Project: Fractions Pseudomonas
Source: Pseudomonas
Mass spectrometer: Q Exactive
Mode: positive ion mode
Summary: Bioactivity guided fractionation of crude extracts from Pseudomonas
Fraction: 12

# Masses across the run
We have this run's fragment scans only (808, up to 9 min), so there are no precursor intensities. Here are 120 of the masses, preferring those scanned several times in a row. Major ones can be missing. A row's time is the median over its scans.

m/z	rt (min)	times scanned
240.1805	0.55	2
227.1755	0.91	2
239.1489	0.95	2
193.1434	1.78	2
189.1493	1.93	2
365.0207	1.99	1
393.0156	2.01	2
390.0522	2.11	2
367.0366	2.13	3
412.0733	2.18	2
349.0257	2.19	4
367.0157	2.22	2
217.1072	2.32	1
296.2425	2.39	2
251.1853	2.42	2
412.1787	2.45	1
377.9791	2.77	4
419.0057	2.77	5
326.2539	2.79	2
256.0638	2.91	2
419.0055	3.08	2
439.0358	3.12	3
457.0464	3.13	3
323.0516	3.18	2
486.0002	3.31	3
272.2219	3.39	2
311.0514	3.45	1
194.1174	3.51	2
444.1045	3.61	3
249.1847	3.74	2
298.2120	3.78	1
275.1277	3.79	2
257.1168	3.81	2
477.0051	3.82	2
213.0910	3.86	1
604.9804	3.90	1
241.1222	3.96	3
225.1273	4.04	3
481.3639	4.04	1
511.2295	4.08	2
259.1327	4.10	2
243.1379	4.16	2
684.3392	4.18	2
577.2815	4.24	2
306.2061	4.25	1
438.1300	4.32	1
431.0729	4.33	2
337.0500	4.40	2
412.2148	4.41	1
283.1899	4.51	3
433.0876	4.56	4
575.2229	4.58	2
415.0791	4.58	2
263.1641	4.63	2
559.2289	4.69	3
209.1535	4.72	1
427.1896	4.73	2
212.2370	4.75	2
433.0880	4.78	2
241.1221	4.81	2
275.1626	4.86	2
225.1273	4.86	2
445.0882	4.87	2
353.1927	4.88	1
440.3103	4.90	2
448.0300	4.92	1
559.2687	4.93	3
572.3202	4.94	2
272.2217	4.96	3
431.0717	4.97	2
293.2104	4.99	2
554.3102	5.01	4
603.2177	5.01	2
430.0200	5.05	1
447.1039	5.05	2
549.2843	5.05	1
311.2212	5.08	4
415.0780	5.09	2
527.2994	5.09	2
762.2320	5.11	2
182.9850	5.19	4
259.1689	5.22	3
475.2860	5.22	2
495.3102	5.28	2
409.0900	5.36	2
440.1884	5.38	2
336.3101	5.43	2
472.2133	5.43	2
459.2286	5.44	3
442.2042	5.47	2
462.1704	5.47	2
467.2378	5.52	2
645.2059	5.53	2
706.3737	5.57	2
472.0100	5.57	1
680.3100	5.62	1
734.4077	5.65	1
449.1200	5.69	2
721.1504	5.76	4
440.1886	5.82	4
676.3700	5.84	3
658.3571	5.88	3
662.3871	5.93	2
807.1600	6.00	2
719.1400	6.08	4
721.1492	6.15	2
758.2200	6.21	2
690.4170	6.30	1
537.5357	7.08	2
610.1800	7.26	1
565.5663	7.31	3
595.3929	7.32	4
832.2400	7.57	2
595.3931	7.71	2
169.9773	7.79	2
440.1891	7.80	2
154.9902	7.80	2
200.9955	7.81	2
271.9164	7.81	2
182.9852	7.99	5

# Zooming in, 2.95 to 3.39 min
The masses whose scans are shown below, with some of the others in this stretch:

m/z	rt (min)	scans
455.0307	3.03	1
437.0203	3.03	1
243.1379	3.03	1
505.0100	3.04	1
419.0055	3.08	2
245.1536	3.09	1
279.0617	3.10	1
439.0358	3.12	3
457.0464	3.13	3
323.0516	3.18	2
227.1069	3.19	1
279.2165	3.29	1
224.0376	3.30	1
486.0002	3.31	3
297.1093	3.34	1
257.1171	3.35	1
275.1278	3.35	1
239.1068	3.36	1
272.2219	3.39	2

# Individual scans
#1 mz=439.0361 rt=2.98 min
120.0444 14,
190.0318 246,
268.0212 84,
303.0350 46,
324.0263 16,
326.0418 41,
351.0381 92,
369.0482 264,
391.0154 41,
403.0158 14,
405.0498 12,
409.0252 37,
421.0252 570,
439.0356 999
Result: Precursor loses H2O to 421.0252. Tentative formulas, best first: C18H16ClN2O7S+ 0.15. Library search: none.

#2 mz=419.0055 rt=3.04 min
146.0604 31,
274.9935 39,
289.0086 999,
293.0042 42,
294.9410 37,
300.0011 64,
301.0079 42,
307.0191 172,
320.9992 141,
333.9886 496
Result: Probably not a sample metabolite as such: iron adduct ion, FeC17H15O9+.

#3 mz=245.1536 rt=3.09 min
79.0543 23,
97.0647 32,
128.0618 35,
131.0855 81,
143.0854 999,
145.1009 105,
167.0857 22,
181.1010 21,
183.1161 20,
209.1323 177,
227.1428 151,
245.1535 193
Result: The ion is C16H21O2+.
Assigned peaks:
- 131.0855 C10H11+
- 143.0854 C11H11+
- 145.1009 C11H13+
- 209.1323 C16H17+ (2 H2O lost)
- 227.1428 C16H19O+ (H2O lost)
- 245.1535 C16H21O2+ (precursor)

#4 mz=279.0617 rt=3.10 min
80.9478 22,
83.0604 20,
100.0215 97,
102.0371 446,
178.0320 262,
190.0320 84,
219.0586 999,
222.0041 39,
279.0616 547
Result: C13H15N2OS2+; most likely C13H14N2OS2 as [M+H]+. No structure assigned.
Assigned peaks:
- 100.0215 C4H6NS+
- 102.0371 C4H8NS+
- 178.0320 C9H8NOS+
- 190.0320 C10H8NOS+ (C3H7NS lost)
- 219.0586 C11H11N2OS+ (C2H4S lost)
- 279.0616 C13H15N2OS2+ (precursor)

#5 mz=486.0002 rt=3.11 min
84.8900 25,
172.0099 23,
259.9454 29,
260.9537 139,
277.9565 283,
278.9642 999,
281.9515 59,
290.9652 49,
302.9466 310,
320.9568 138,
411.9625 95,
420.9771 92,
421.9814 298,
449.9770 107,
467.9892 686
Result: Likely inorganic or metal-containing ion.

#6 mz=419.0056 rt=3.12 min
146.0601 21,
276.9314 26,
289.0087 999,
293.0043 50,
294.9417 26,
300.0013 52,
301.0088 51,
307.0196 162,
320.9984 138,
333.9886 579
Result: Probably not a sample metabolite as such: iron adduct ion, FeC17H15O9+.

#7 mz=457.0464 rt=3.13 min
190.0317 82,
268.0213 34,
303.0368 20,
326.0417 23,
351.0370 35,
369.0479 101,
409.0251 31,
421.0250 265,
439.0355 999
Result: Precursor loses H2O to 439.0355, 2 H2O to 421.0250. Tentative formulas, best first: C22H14N2NaO6S+ 0.32. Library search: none.

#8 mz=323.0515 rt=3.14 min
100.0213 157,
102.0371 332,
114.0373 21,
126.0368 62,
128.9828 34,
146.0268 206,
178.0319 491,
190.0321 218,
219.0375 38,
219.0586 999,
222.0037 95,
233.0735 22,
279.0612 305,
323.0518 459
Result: [M+H]+ of C14H14N2O3S2, probably CN1C(C(=O)O)CSC1c1csc(-c2ccccc2O)n1.
Assigned peaks:
- 100.0213 C4H6NS+
- 102.0371 C4H8NS+
- 126.0368 C6H8NS+
- 146.0268 C5H8NO2S+ (*C1SCC(C(=O)O)N1C)
- 178.0319 C9H8NOS+ (*c1csc(-c2ccccc2O)n1)
- 190.0321 C10H8NOS+
- 219.0586 C11H11N2OS+
- 222.0037 C10H8NOS2+
- 279.0612 C13H15N2OS2+ (CO2 lost)
- 323.0518 C14H15N2O3S2+ (precursor)
Ranked candidates for C14H14N2O3S2 [M+H]+:
- CN1C(C(=O)O)CSC1c1csc(-c2ccccc2O)n1: 0.72
- something else: 0.28

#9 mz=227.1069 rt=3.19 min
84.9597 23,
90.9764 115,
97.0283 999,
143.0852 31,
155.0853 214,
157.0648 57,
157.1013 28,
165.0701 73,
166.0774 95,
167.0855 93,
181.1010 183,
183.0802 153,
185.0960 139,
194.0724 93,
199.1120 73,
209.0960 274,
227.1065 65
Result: The ion is C15H15O2+.
Assigned peaks:
- 97.0283 C5H5O2+
- 155.0853 C12H11+ (C3H4O2 lost)
- 157.0648 C11H9O+ (C4H6O lost)
- 165.0701 C13H9+ (C2H6O2 lost)
- 167.0855 C13H11+ (C2H4O2 lost)
- 181.1010 C14H13+ (CH2O2 lost)
- 183.0802 C13H11O+ (C2H4O lost)
- 185.0960 C13H13O+ (C2H2O lost)
- 199.1120 C14H15O+ (CO lost)
- 209.0960 C15H13O+ (H2O lost)
- 227.1065 C15H15O2+ (precursor)

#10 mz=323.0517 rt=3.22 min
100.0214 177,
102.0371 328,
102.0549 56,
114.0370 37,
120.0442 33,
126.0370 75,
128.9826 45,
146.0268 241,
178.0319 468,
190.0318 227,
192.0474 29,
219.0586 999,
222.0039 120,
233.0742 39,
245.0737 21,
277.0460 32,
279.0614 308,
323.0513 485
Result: [M+H]+ of C14H14N2O3S2, probably CN1C(C(=O)O)CSC1c1csc(-c2ccccc2O)n1.
Assigned peaks:
- 100.0214 C4H6NS+
- 102.0371 C4H8NS+
- 102.0549 C4H8NO2+
- 126.0370 C6H8NS+
- 128.9826 C5H5S2+
- 146.0268 C5H8NO2S+ (*C1SCC(C(=O)O)N1C)
- 178.0319 C9H8NOS+ (*c1csc(-c2ccccc2O)n1)
- 190.0318 C10H8NOS+
- 219.0586 C11H11N2OS+
- 222.0039 C10H8NOS2+
- 279.0614 C13H15N2OS2+ (CO2 lost)
- 323.0513 C14H15N2O3S2+ (precursor)
Ranked candidates for C14H14N2O3S2 [M+H]+:
- CN1C(C(=O)O)CSC1c1csc(-c2ccccc2O)n1: 0.72
- something else: 0.28

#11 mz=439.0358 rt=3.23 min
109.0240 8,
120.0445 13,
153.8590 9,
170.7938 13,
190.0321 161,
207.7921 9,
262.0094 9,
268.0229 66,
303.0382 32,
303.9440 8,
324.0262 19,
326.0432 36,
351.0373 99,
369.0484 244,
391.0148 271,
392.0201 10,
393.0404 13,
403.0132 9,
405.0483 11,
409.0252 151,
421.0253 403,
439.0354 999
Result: Precursor ion composition C14H6F3N8O6+; no structure assigned.
Assigned peaks:
- 409.0252 C13H4F3N8O5+ (CH2O lost)
- 439.0354 C14H6F3N8O6+ (precursor)

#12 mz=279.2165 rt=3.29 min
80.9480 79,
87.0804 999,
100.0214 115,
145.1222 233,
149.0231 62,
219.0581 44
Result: C14H31O5+; most likely C14H30O5 as [M+H]+. No structure assigned. Likely class: Organooxygen compounds.
Assigned peaks:
- 87.0804 C5H11O+
- 145.1222 C8H17O2+
Ranked candidates for C14H30O5 [M+H]+:
- CCOCC(C)OCC(C)OCC(C)OCC(C)O: 0.26
- 2-[2-[2-(2-ethoxypropoxy)propoxy]propoxy]propan-1-ol, CCOC(C)COC(C)COC(C)COC(C)CO: 0.21
- something else: 0.53

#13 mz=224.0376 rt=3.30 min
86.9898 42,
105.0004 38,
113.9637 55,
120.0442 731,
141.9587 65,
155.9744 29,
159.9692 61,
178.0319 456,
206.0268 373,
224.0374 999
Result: Level 3: C10H9NO3S | [M+H]+ | Dihydroaeruginoic acid or isomer | O=C(O)C1CSC(c2ccccc2O)=N1.
Assigned peaks:
- 86.9898 C3H3OS+
- 105.0004 C3H5O2S+
- 120.0442 C7H6NO+
- 178.0319 C9H8NOS+ (CH2O2 lost)
- 224.0374 C10H10NO3S+ (precursor)

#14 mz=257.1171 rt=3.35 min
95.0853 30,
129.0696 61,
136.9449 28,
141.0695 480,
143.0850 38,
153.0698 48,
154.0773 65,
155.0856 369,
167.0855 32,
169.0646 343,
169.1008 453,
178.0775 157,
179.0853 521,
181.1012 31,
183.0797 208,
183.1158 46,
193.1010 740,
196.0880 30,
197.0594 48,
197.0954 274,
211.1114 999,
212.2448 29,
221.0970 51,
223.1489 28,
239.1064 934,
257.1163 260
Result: The ion is C16H17O3+.
Assigned peaks:
- 129.0696 C10H9+
- 141.0695 C11H9+
- 153.0698 C12H9+
- 155.0856 C12H11+
- 169.0646 C12H9O+ (C4H8O2 lost)
- 169.1008 C13H13+ (C3H4O3 lost)
- 178.0775 C14H10+•
- 179.0853 C14H11+ (C2H6O3 lost)
- 183.0797 C13H11O+ (C3H6O2 lost)
- 183.1158 C14H15+ (C2H2O3 lost)
- 193.1010 C15H13+ (CH2O2 + H2O lost)
- 197.0594 C13H9O2+ (C3H8O lost)
- 197.0954 C14H13O+ (C2H4O2 lost)
- 211.1114 C15H15O+ (CH2O2 lost)
- 221.0970 C16H13O+ (2 H2O lost)
- 239.1064 C16H15O2+ (H2O lost)
- 257.1163 C16H17O3+ (precursor)

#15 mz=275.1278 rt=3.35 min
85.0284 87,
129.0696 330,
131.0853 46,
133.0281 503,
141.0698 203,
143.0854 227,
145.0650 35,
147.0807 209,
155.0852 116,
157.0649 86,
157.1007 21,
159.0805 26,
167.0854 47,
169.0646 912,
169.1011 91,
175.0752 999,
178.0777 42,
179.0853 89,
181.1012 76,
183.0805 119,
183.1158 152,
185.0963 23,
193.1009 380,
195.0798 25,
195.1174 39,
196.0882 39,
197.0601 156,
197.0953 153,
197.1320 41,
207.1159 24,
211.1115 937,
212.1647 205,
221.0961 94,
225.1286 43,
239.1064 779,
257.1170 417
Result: The ion is C16H19O4+.
Assigned peaks:
- 85.0284 C4H5O2+
- 129.0696 C10H9+
- 131.0853 C10H11+
- 133.0281 C8H5O2+
- 141.0698 C11H9+
- 143.0854 C11H11+
- 147.0807 C10H11O+
- 155.0852 C12H11+
- 157.0649 C11H9O+
- 167.0854 C13H11+
- 169.0646 C12H9O+
- 169.1011 C13H13+
- 175.0752 C11H11O2+
- 179.0853 C14H11+
- 181.1012 C14H13+ (C2H6O4 lost)
- 183.0805 C13H11O+ (C3H8O3 lost)
- 183.1158 C14H15+ (C2H4O4 lost)
- 193.1009 C15H13+
- 197.0601 C13H9O2+
- 197.0953 C14H13O+ (C2H6O3 lost)
- 197.1320 C15H17+ (CH2O4 lost)
- 211.1115 C15H15O+ (CH2O2 + H2O lost)
- 221.0961 C16H13O+ (3 H2O lost)
- 239.1064 C16H15O2+ (2 H2O lost)
- 257.1170 C16H17O3+ (H2O lost)

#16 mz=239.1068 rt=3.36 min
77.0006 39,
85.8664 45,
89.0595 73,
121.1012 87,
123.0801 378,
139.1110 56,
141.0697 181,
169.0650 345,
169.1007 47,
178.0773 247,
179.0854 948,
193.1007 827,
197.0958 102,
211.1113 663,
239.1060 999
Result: The ion is C16H15O2+.
Assigned peaks:
- 123.0801 C8H11O+
- 141.0697 C11H9+ (C5H6O2 lost)
- 169.0650 C12H9O+ (C4H6O lost)
- 169.1007 C13H13+ (C3H2O2 lost)
- 178.0773 C14H10+•
- 179.0854 C14H11+ (C2H4O2 lost)
- 193.1007 C15H13+ (CH2O2 lost)
- 197.0958 C14H13O+ (C2H2O lost)
- 211.1113 C15H15O+ (CO lost)
- 239.1060 C16H15O2+ (precursor)

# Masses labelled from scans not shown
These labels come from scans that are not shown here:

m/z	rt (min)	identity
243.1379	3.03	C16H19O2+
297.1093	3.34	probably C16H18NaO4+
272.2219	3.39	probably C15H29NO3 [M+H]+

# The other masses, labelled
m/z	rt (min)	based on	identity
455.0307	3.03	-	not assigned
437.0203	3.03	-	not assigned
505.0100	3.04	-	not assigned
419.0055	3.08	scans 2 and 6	probably an iron adduct ion
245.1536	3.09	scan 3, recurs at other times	C16H21O2+ (perhaps background, or a peak's tail)
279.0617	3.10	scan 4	probably C13H14N2OS2 [M+H]+
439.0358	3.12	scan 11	C14H6F3N8O6+
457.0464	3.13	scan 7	not assigned
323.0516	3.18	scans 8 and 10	likely CN1C(C(=O)O)CSC1c1csc(-c2ccccc2O)n1, C14H14N2O3S2 [M+H]+
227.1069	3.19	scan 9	C15H15O2+
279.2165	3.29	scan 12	probably C14H30O5 [M+H]+
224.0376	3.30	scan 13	tentatively Dihydroaeruginoic acid or an isomer, C10H9NO3S [M+H]+
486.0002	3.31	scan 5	probably an inorganic or metal-containing ion
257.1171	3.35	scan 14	C16H17O3+
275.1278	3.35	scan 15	C16H19O4+
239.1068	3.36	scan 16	C16H15O2+